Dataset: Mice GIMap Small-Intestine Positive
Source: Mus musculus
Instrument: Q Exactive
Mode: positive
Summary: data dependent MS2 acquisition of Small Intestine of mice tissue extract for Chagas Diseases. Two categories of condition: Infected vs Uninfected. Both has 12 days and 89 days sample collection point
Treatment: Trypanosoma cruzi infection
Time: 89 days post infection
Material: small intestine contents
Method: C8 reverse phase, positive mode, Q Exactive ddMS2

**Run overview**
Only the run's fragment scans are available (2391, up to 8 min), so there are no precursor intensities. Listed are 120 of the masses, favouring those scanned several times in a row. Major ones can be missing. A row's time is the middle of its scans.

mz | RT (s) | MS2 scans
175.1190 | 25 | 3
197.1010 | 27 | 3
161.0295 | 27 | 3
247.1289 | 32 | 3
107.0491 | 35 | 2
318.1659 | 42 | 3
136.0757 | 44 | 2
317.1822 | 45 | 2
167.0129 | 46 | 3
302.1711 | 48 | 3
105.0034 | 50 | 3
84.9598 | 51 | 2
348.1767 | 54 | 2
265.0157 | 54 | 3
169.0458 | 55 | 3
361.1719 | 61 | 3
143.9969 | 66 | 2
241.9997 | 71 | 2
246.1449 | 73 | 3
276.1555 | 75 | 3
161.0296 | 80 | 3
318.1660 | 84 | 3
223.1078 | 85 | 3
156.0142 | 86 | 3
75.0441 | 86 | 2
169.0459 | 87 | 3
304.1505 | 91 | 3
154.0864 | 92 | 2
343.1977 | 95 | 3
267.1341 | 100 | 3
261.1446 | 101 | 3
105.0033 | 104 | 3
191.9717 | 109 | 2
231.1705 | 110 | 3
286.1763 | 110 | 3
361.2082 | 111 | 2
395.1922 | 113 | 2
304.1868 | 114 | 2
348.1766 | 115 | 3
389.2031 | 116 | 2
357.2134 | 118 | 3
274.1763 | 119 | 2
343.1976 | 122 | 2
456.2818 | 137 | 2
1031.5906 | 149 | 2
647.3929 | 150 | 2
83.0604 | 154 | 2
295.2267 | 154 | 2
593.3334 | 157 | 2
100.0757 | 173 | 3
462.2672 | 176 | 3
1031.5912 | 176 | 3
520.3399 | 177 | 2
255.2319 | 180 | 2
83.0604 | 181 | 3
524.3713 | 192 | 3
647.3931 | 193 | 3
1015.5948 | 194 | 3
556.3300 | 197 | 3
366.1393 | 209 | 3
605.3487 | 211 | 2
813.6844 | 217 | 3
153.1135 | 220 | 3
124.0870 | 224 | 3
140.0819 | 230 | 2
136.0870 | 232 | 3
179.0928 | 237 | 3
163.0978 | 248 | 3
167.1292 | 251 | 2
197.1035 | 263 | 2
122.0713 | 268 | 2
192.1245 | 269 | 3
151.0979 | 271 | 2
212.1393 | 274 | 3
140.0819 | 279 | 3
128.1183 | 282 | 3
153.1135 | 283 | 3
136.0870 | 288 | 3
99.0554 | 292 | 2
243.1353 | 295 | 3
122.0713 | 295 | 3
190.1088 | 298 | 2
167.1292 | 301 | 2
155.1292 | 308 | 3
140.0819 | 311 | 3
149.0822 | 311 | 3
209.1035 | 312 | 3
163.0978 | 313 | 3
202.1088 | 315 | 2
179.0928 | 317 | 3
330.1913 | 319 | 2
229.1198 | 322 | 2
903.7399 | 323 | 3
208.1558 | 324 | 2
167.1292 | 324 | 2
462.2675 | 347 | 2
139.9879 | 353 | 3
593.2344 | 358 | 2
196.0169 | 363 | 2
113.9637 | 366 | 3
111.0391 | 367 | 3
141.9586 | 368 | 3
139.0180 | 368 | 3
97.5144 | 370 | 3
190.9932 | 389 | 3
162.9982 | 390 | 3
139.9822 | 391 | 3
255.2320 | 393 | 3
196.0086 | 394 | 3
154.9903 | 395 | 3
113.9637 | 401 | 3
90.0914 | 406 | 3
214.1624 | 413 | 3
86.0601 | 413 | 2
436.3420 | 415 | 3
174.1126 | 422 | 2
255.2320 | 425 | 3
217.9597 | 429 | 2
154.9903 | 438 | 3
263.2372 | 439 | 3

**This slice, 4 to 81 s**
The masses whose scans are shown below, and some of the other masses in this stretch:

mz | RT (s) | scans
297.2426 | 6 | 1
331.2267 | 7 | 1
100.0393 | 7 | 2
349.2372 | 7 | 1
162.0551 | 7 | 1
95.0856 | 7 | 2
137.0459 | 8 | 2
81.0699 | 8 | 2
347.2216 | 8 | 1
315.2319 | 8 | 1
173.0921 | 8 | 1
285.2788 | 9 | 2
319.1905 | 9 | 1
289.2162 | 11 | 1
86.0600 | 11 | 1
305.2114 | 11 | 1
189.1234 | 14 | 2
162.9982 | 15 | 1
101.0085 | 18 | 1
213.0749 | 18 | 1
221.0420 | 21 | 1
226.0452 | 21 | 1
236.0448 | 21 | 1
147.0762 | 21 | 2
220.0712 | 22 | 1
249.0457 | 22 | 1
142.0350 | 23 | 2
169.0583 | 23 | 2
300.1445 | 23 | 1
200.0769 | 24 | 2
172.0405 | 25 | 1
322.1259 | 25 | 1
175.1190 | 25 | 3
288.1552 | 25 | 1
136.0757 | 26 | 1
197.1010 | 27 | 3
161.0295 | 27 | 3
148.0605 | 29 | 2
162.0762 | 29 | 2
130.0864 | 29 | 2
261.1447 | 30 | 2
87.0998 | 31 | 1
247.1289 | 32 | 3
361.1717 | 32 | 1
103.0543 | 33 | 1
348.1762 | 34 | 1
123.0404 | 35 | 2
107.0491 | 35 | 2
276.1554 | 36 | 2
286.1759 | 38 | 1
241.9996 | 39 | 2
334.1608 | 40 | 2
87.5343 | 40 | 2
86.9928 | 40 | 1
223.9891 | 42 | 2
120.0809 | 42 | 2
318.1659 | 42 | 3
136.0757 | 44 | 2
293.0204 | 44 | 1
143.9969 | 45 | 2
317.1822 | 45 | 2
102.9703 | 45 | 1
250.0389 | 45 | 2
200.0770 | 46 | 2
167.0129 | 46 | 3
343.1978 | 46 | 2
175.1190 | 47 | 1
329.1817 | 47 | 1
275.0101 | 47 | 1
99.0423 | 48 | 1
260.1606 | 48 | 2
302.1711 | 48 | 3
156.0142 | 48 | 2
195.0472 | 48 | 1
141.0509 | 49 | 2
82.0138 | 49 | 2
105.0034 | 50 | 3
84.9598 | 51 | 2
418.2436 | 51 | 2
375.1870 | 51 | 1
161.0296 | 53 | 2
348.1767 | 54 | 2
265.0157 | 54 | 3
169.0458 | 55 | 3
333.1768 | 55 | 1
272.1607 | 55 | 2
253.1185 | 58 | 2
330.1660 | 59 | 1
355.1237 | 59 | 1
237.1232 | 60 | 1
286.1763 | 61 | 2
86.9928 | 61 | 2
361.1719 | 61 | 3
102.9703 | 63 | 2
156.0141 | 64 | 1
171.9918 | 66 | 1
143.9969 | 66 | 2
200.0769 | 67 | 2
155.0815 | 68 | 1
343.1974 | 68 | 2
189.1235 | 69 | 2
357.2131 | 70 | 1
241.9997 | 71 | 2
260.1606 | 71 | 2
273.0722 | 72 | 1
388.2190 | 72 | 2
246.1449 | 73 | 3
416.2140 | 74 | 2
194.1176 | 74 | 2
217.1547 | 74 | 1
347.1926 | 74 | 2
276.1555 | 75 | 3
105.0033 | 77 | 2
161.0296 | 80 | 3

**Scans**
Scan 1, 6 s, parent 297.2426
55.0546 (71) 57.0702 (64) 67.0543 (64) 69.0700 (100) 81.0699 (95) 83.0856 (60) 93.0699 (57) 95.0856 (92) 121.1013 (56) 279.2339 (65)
Assigned ions: 95.0856 C7H11+, 81.0699 C6H9+, 69.0700 C5H9+, 55.0546 C4H7+. [M+H]+ of FA 18:2;O, C18H32O3; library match, given at the level the spectrum supports. Only the carbons, unsaturation and extra oxygens of the chain are known.

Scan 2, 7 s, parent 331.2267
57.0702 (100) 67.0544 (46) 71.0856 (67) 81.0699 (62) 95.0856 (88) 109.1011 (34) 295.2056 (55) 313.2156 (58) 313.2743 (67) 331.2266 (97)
Fragment formulas: 95.0856 C7H11+, 71.0856 C5H11+, 57.0702 C4H9+. Ion formula C21H31O3+; adduct and structure open. Confidence 1.00.

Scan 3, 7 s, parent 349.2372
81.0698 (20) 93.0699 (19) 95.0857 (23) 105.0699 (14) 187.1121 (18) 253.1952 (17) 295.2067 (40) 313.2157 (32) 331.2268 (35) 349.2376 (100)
Fragment formulas: 331.2268 C21H31O3+, 295.2067 C21H27O+. Tentatively Alfadolone, CC12CC(=O)C3C(CCC4CC(O)CCC43C)C1CCC2C(=O)CO or a related isomer (C21H32O4, [M+H]+). Confidence 0.65.
Possible structures for C21H32O4 [M+H]+ (probability):
Alfadolone, CC12CC(=O)C3C(CCC4CC(O)CCC43C)C1CCC2C(=O)CO (0.45)
CC(=O)C1(O)CCC2C3CCC4CC(O)CCC4(C)C3C(=O)CC21C (0.20)
CC(=O)C1CCC2C3CCC4CC(O)C(O)CC4(C)C3C(=O)CC12C (0.07)
not listed (0.28)

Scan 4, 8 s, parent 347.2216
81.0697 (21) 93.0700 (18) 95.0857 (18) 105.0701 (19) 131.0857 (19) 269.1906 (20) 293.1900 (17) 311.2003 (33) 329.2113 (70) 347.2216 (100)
Assigned product ions: 329.2113 C21H29O3+, 311.2003 C21H27O2+, 269.1906 C19H25O+, 131.0857 C10H11+, 105.0701 C8H9+, 81.0697 C6H9+. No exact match. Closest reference: Alfaxalone, CC(=O)C1CCC2C3CCC4CC(O)CCC4(C)C3C(=O)CC12C ([M+H]+ 333.2424), shifted by +13.9793 (+O -H2). So [M+H]+ of C21H30O4. Treat the relationship as a lead only.

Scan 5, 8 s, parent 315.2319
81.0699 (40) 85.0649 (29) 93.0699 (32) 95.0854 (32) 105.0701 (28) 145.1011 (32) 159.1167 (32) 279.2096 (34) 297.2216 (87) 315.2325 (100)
Assigned ions: 297.2216 C21H29O+, 95.0854 C7H11+, 81.0699 C6H9+. Ion formula C21H31O2+; adduct and structure open. Confidence 1.00.
Possible structures (probability):
16-Dehydropregnenolone, CC(=O)C1=CCC2C3CC=C4CC(O)CCC4(C)C3CCC12C as [M+H]+ (0.17)
Alfaxalone, CC(=O)C1CCC2C3CCC4CC(O)CCC4(C)C3C(=O)CC12C as [M+H-H2O]+ (0.13)
7alpha-hydroxypregnenolone, CC(=O)C1CCC2C3C(O)C=C4CC(O)CCC4(C)C3CCC12C as [M+H-H2O]+ (0.08)
CC(=O)C1CCC2C3CC(O)C4CC(O)CCC4(C)C3=CCC12C as [M+H-H2O]+ (0.03)
not listed (0.59)

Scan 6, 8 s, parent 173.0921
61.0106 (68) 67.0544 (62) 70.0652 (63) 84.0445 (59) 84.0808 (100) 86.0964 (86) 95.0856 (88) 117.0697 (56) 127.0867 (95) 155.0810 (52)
Assigned product ions: 127.0867 C6H11N2O+, 86.0964 C5H12N+, 84.0808 C5H10N+, 70.0652 C4H8N+. Ion formula C7H13N2O3+; adduct and structure open. Confidence 0.96.

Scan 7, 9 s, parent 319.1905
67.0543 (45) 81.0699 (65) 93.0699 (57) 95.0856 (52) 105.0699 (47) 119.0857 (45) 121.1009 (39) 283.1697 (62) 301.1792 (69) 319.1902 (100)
Peaks explained: 301.1792 C19H25O3+, 283.1697 C19H23O2+, 81.0699 C6H9+. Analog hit: Gitoxigenin | CC12CCC(O)CC1CCC1C2CCC2(C)C(C3=CC(=O)OC3)C(O)CC12O | [M+H-H2O]+ | delta -54.0470 | -C4H6. That gives C19H27O4+. Treat the relationship as a lead only.

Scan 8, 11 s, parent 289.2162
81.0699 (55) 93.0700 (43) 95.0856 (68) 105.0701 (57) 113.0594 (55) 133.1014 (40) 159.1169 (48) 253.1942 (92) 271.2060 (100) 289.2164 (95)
Fragment formulas: 271.2060 C19H27O+, 159.1169 C12H15+, 113.0594 C6H9O2+, 105.0701 C8H9+, 95.0856 C7H11+, 81.0699 C6H9+. Ion formula C19H29O2+; adduct and structure open. Confidence 1.00. Class: Steroids and steroid derivatives.

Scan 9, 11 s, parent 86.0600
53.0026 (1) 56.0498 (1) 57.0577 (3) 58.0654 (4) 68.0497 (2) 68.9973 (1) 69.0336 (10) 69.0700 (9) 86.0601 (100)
Assigned product ions: 69.0336 C4H5O+, 58.0654 C3H8N+. Ion C4H8NO+, likely [M+H]+ of C4H7NO; structure open. Confidence 0.95.
Possible structures (probability):
2-Pyrrolidinone, OC1=NCCC1 as [M+H]+ (0.06)
gamma-Aminobutyric acid, NCCCC(=O)O as [M+H-H2O]+ (0.04)
not listed (0.90)

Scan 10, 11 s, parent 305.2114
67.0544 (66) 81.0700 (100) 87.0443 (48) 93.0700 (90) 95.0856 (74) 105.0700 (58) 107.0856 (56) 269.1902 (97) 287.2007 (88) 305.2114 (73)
Fragments: 269.1902 C19H25O+, 93.0700 C7H9+, 81.0700 C6H9+. Ion C19H29O3+, likely [M+H]+ of C19H28O3; structure open. Confidence 0.82.
Possible structures for C19H28O3 [M+H]+ (probability):
CC12CCC3C(C(O)C=C4CC(O)CCC43C)C1CC=C2O (0.14)
3a,16a-Dihydroxyandrostenone, CC12CCC3C(CCC4CC(O)=CC(=O)C43C)C1CC(O)C2 (0.05)
CC12CCC3C(CC(=O)C4=CC(O)CCC43C)C1CC(O)C2 (0.04)
11-Ketoandrosterone, CC12CC(=O)C3C(CCC4CC(O)CCC43C)C1CCC2=O (0.03)
not listed (0.74)

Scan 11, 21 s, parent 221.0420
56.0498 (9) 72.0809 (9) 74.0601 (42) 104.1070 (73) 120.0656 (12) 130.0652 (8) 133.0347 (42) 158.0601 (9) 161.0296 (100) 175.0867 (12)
Ion formula probably C9H10NaO5+. This ion alone may not settle the call. Some main peaks are unassigned, so the spectrum may be mixed.

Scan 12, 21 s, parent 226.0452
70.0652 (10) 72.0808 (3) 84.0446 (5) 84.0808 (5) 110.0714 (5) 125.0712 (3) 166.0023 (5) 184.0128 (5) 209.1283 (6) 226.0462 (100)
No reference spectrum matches. No confident formula. Small ions: 84.0446 C4H6NO+.

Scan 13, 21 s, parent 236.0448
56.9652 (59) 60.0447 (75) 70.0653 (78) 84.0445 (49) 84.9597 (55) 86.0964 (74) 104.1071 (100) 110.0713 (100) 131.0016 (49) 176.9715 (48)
Fragments: 70.0653 C4H8N+, 60.0447 C2H6NO+. Ion formula probably C10H12ClNNaO2+.

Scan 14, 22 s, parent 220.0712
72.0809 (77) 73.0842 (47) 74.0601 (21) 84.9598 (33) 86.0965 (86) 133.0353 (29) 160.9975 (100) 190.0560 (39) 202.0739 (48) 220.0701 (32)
Ion formula probably C6H16NNaO4P+. This ion alone may not settle the call.

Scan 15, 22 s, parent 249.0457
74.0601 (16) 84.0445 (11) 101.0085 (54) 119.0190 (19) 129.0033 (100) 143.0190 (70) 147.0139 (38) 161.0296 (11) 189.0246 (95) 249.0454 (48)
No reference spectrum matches. No confident formula. Precursor loses C2H4O2 to 189.0246.

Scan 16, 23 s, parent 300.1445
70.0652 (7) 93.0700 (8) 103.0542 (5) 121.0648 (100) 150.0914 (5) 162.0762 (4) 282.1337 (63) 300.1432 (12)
Assigned product ions: 282.1337 C14H20NO5+, 150.0914 C9H12NO+, 121.0648 C8H9O+, 103.0542 C8H7+, 93.0700 C7H9+, 70.0652 C4H8N+. Ion C14H22NO6+, likely [M+H]+ of C14H21NO6; structure open. Confidence 0.97.
Possible structures for C14H21NO6 [M+H]+ (probability):
Oc1ccc(CCNCC2(O)OCC(O)C(O)C2O)cc1 (in silico) (0.06)
OCC1OC(O)(CNCCc2ccc(O)cc2)C(O)C1O (in silico) (0.05)
not listed (0.89)

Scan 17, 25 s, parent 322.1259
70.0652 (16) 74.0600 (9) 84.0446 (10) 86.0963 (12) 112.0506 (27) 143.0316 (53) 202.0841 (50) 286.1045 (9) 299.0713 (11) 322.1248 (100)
Comes out with scan 16, and the two masses fit one molecule, C14H21NO6, as [M+H]+ there and [M+Na]+ here. So this ion is probably C14H21NNaO6+.

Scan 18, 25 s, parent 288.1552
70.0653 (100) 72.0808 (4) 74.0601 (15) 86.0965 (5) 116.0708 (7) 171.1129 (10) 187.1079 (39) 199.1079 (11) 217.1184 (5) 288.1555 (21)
Peaks explained: 199.1079 C9H15N2O3+, 187.1079 C8H15N2O3+, 74.0601 C3H8NO+, 70.0653 C4H8N+. Ion C12H22N3O5+, likely [M+H]+ of C12H21N3O5; structure open. Confidence 0.97.
Possible structures for C12H21N3O5 [M+H]+ (probability):
Ala-Pro-Thr, CC(N)C(=O)N1CCCC1C(=O)NC(C(=O)O)C(C)O (0.35)
not listed (0.65)

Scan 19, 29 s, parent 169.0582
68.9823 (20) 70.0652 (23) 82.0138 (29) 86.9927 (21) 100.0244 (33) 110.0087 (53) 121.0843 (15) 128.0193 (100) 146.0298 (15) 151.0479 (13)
Assigned ions: 151.0479 C5H8N2NaO2+, 70.0652 C4H8N+. Ion C5H10N2NaO3+, likely [M+Na]+ of C5H10N2O3; structure open. Confidence 0.95.
Possible structures for C5H10N2O3 [M+Na]+ (probability):
Glutamine, NC(=O)CCC(N)C(=O)O (0.41)
Isoglutamine, NC(=O)C(N)CCC(=O)O (0.04)
not listed (0.55)

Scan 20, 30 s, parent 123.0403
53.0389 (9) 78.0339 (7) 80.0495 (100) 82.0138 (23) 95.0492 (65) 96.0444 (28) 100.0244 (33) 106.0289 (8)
Ion formula probably C2H7N2O4+. Possibly formed in the source.

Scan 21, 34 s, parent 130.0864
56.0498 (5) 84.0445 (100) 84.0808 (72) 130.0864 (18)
Peaks explained: 84.0808 C5H10N+, 84.0445 C4H6NO+, 56.0498 C3H6N+. Ion formula C6H12NO2+; adduct and structure open. Confidence 1.00.

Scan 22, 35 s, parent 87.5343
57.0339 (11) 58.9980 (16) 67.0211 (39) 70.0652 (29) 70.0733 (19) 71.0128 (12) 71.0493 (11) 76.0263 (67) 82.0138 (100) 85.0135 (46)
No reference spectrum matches. No confident formula.

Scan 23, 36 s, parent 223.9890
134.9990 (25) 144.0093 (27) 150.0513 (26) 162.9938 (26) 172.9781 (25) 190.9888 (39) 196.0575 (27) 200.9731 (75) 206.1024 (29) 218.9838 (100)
Reads as inorganic or metal-containing ion. This scan alone may not settle the call. Confidence 0.78.

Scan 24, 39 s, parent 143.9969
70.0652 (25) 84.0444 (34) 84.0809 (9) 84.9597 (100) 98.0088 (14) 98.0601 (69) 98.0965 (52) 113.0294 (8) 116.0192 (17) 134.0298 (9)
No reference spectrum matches. No confident formula.

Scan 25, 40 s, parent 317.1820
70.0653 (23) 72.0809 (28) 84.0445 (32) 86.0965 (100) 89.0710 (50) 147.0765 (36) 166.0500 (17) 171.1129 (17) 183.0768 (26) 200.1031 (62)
Tentatively Ala-Gln-Val, CC(N)C(=O)NC(CCC(N)=O)C(=O)NC(C(=O)O)C(C)C or a related isomer (C13H24N4O5, [M+H]+). Confidence 0.52.

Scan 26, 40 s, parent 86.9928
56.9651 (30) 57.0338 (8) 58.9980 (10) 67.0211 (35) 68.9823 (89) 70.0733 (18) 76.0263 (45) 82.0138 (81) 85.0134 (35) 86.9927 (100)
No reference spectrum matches. No confident formula. Precursor loses H2O to 68.9823, CO to 58.9980.

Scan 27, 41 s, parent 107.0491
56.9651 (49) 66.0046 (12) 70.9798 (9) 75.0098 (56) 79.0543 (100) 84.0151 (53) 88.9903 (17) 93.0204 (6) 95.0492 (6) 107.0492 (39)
Ion formula C7H7O+; adduct and structure open. Some main peaks are unassigned, so the spectrum may be mixed.

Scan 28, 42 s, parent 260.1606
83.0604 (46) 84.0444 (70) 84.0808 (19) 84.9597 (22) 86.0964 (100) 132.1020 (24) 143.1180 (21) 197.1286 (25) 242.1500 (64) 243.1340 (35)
Assigned ions: 243.1340 C11H19N2O4+, 242.1500 C11H20N3O3+, 197.1286 C10H17N2O2+, 86.0964 C5H12N+, 84.0444 C4H6NO+, 83.0604 C4H7N2+. Ion C11H22N3O4+, likely [M+H]+ of C11H21N3O4; structure open. Confidence 0.96. Class: Carboxylic acids and derivatives.
Possible structures for C11H21N3O4 [M+H]+ (probability):
Gln-Ile, CCC(C)C(NC(=O)C(N)CCC(N)=O)C(=O)O (0.13)
Gln-Leu, CC(C)CC(NC(=O)C(N)CCC(N)=O)C(=O)O (0.04)
not listed (0.83)

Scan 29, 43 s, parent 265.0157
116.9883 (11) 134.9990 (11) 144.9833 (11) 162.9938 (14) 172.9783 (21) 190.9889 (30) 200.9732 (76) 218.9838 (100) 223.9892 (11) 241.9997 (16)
Reads as metal adduct ion. Confidence 0.66.

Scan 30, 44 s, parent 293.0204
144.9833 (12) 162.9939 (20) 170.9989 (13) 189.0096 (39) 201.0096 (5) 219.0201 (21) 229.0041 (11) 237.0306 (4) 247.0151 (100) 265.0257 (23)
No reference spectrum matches. Candidate ion formulas, none certain: C10H10N2NaO5S+ 0.11. Precursor loses CO to 265.0257, CH2O2 to 247.0151, CH2O2 + H2O to 229.0041, C2H2O3 to 219.0201.

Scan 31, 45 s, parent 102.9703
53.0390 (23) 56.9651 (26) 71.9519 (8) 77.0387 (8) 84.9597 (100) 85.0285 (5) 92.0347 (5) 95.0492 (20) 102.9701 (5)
Reads as inorganic or metal-containing ion. Confidence 0.80.

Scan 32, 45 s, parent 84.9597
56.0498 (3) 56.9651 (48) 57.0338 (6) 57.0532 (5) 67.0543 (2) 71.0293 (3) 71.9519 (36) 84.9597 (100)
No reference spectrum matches. No confident formula. Precursor loses CO to 56.9651.

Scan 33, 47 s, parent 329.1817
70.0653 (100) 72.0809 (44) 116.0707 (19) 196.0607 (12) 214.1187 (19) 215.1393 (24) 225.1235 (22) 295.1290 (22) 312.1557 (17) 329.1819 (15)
Assigned product ions: 72.0809 C4H10N+, 70.0653 C4H8N+. Tentatively Asn-Pro-Val, CC(C)C(NC(=O)C1CCCN1C(=O)C(N)CC(N)=O)C(=O)O or a related isomer (C14H24N4O5, [M+H]+). Confidence 0.69.

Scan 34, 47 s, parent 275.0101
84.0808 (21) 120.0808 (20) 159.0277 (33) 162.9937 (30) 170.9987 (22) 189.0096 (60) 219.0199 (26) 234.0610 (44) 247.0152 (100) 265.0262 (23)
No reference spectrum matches. No confident formula. Precursor loses CO to 247.0152, C3H2O3 to 189.0096.

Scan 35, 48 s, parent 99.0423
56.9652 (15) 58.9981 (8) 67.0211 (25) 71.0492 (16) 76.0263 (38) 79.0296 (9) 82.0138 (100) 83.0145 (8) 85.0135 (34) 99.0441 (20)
Ion formula probably C5H7O2+.

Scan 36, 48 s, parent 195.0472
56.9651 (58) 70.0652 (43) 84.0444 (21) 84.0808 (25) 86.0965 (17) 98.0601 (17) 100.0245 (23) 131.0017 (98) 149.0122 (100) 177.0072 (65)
Probably not a sample metabolite as such: calcium adduct ion, CaC4H15N2O2S+. Confidence 0.54.

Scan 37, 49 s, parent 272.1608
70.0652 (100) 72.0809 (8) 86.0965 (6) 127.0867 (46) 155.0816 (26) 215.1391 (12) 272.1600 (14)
Assigned ions: 127.0867 C6H11N2O+, 70.0652 C4H8N+. Ion formula C12H22N3O4+; adduct and structure open. Confidence 1.00. Class: Polypeptides.

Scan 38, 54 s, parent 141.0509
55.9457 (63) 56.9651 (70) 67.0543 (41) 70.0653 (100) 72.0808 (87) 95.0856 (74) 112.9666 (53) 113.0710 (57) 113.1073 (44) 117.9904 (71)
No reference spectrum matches. No confident formula.

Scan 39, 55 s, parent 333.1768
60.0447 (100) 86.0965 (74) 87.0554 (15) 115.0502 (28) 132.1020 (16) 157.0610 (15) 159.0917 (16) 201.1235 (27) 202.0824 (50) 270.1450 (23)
Fragment formulas: 86.0965 C5H12N+, 60.0447 C2H6NO+. Ion C13H25N4O6+, likely [M+H]+ of C13H24N4O6; structure open. Confidence 0.96.
Possible structures for C13H24N4O6 [M+H]+ (probability):
CCC(C)C(NC(=O)CNC(=O)CNC(=O)C(N)CO)C(=O)O (in silico) (0.07)
CC(C)CC(NC(=O)CNC(=O)CNC(=O)C(N)CO)C(=O)O (in silico) (0.06)
Ser-Asn-Ile, CCC(C)C(NC(=O)C(CC(N)=O)NC(=O)C(N)CO)C(=O)O (0.04)
Ser-Asn-Leu, CC(C)CC(NC(=O)C(CC(N)=O)NC(=O)C(N)CO)C(=O)O (0.04)
not listed (0.79)

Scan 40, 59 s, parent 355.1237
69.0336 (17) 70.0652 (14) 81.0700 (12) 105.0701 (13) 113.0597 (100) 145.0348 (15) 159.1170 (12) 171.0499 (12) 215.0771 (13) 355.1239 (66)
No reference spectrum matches. Candidate ion formulas, none certain: C16H24N2O3PS+ 0.09. Small ions: 113.0597 C6H9O2+, 105.0701 C8H9+, 81.0700 C6H9+, 70.0652 C4H8N+, 69.0336 C4H5O+.

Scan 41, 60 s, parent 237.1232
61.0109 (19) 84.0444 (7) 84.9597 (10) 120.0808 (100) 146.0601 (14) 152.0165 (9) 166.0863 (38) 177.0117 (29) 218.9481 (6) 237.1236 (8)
Fragment formulas: 166.0863 C9H12NO2+, 120.0808 C8H10N+. Ion C12H17N2O3+, likely [M+H]+ of C12H16N2O3; structure open. Confidence 0.96. Class: Carboxylic acids and derivatives.
Possible structures for C12H16N2O3 [M+H]+ (probability):
Ala-phe, CC(N)C(=O)NC(Cc1ccccc1)C(=O)O (0.29)
beta-Ala-Phe, NCCC(=O)NC(Cc1ccccc1)C(=O)O (0.04)
not listed (0.67)

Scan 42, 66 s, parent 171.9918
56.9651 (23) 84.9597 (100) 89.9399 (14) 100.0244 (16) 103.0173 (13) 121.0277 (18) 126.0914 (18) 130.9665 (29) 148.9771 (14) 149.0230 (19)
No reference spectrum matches. No confident formula.

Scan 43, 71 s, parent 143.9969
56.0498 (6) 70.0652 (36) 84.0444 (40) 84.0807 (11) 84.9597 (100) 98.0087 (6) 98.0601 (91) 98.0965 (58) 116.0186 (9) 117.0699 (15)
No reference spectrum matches. No confident formula.

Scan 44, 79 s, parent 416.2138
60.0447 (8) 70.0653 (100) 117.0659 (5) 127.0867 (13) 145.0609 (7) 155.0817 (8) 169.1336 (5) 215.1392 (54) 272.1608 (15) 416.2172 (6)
Ion C17H30N5O7+, likely [M+H]+ of C17H29N5O7; structure open. Confidence 0.99.
Possible structures for C17H29N5O7 [M+H]+ (probability):
CC(C)C(NC(=O)C1CCCN1C(=O)CNC(=O)CNC(=O)C(N)CO)C(=O)O (in silico) (0.17)
CC(C)C(NC(=O)C1CCCN1C(=O)CNC(=O)C(CO)NC(=O)CN)C(=O)O (in silico) (0.05)
not listed (0.78)

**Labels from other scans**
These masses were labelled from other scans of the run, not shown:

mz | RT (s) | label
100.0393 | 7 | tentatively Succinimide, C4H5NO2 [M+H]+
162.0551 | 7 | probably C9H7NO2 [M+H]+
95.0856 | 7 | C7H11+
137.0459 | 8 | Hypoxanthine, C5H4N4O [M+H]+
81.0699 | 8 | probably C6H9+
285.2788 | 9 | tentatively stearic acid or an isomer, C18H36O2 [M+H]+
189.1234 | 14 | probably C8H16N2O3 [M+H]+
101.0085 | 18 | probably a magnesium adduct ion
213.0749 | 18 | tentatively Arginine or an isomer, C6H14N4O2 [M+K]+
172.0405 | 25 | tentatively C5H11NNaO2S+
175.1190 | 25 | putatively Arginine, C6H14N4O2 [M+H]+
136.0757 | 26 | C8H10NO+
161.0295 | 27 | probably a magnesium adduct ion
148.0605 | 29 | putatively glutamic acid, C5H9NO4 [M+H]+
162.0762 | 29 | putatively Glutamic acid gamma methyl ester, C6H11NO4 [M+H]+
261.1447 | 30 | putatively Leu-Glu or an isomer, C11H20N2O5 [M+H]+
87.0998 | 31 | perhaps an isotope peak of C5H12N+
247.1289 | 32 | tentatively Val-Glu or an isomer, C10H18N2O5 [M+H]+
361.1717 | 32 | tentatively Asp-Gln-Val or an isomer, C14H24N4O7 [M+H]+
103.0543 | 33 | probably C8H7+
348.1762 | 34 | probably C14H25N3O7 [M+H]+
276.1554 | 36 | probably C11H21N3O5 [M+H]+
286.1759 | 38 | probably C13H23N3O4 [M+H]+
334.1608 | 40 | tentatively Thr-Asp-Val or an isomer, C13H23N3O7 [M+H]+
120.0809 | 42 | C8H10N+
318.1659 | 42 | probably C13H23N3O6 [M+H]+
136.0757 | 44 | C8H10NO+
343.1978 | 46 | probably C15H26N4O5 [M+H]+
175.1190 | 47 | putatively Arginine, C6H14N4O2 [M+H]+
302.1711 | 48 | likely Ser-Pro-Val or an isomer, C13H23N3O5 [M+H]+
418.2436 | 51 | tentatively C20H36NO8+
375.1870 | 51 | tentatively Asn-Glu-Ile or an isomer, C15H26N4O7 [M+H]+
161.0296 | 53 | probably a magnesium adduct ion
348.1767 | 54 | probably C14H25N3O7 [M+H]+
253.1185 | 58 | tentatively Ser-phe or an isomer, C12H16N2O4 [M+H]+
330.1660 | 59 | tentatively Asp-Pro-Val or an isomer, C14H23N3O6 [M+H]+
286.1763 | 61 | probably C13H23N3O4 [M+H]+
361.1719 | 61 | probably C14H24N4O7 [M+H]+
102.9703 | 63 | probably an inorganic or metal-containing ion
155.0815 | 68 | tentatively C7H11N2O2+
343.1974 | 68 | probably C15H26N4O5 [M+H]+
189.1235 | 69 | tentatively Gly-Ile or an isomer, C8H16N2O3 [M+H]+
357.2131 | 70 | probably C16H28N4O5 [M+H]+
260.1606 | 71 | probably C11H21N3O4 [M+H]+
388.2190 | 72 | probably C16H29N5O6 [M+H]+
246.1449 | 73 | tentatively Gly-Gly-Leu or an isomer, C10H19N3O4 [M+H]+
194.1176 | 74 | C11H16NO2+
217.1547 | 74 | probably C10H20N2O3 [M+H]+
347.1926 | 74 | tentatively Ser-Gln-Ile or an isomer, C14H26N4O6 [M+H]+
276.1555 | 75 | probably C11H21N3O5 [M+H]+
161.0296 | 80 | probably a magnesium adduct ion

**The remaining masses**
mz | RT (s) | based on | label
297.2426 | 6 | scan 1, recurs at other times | putatively FA 18:2;O, C18H32O3 [M+H]+ (perhaps background, or a peak's tail)
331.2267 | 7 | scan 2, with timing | probably [M+H-H2O]+ of the molecule that gives 349.2372 (tentatively Alfadolone or an isomer)
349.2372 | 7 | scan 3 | tentatively Alfadolone or an isomer, C21H32O4 [M+H]+
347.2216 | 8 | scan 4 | probably C21H30O4 [M+H]+
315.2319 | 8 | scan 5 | C21H31O2+
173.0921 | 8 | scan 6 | C7H13N2O3+
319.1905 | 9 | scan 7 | C19H27O4+
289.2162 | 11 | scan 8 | C19H29O2+
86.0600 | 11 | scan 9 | probably C4H7NO [M+H]+
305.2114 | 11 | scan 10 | probably C19H28O3 [M+H]+
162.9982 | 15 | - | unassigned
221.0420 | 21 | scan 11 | tentatively C9H10NaO5+ (the spectrum may be mixed)
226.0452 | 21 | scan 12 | unassigned
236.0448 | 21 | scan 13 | tentatively C10H12ClNNaO2+
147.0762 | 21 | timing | probably [M+H]+ of the molecule that gives 169.0583 (C5H10N2O3)
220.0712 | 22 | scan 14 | tentatively C6H16NNaO4P+
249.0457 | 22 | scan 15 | unassigned
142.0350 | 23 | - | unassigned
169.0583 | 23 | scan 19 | probably C5H10N2O3 [M+Na]+
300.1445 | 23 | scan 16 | probably C14H21NO6 [M+H]+
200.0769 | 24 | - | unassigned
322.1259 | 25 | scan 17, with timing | probably [M+Na]+ of the molecule that gives 300.1445 (C14H21NO6)
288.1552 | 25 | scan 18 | probably C12H21N3O5 [M+H]+
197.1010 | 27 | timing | probably [M+Na]+ of the molecule that gives 175.1190 (putatively Arginine)
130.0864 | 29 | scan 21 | C6H12NO2+
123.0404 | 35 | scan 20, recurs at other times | tentatively C2H7N2O4+ (perhaps background, or a peak's tail)
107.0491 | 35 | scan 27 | probably C7H7O+ (the spectrum may be mixed)
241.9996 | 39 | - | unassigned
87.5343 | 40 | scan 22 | unassigned
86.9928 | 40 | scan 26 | unassigned
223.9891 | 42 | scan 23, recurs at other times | probably an inorganic or metal-containing ion (perhaps background, or a peak's tail)
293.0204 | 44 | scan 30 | unassigned
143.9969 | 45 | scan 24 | unassigned
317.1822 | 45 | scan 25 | tentatively Ala-Gln-Val or an isomer, C13H24N4O5 [M+H]+
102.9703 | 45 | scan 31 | probably an inorganic or metal-containing ion
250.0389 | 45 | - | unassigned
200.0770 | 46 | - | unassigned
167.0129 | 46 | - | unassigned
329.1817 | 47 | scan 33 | tentatively Asn-Pro-Val or an isomer, C14H24N4O5 [M+H]+
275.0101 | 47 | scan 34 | unassigned
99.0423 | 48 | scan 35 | tentatively C5H7O2+
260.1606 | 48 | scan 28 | probably C11H21N3O4 [M+H]+
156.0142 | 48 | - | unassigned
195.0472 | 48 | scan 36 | probably a calcium adduct ion
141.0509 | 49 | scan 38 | unassigned
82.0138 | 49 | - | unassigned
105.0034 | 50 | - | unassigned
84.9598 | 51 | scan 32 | unassigned
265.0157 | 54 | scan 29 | probably a metal adduct ion
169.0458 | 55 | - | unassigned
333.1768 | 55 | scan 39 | probably C13H24N4O6 [M+H]+
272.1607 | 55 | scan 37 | C12H22N3O4+
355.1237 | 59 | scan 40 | unassigned
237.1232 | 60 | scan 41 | probably C12H16N2O3 [M+H]+
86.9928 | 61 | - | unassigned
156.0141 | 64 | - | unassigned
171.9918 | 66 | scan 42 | unassigned
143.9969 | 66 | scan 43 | unassigned
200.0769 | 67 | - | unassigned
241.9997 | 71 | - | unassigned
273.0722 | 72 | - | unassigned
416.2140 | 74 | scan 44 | probably C17H29N5O7 [M+H]+
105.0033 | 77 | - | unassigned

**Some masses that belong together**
- At 7 s, 2 masses probably come from one molecule, tentatively Alfadolone or an isomer (C21H32O4): 349.2372 [M+H]+ and 331.2267 [M+H-H2O]+.
- At 23 s, 2 masses probably come from one molecule, C5H10N2O3: 169.0583 [M+Na]+ and 147.0762 [M+H]+.
- At 23 s, 2 masses probably come from one molecule, C14H21NO6: 300.1445 [M+H]+ and 322.1259 [M+Na]+.
- At 25 s, 2 masses probably come from one molecule, putatively Arginine (C6H14N4O2): 175.1190 [M+H]+ and 197.1010 [M+Na]+.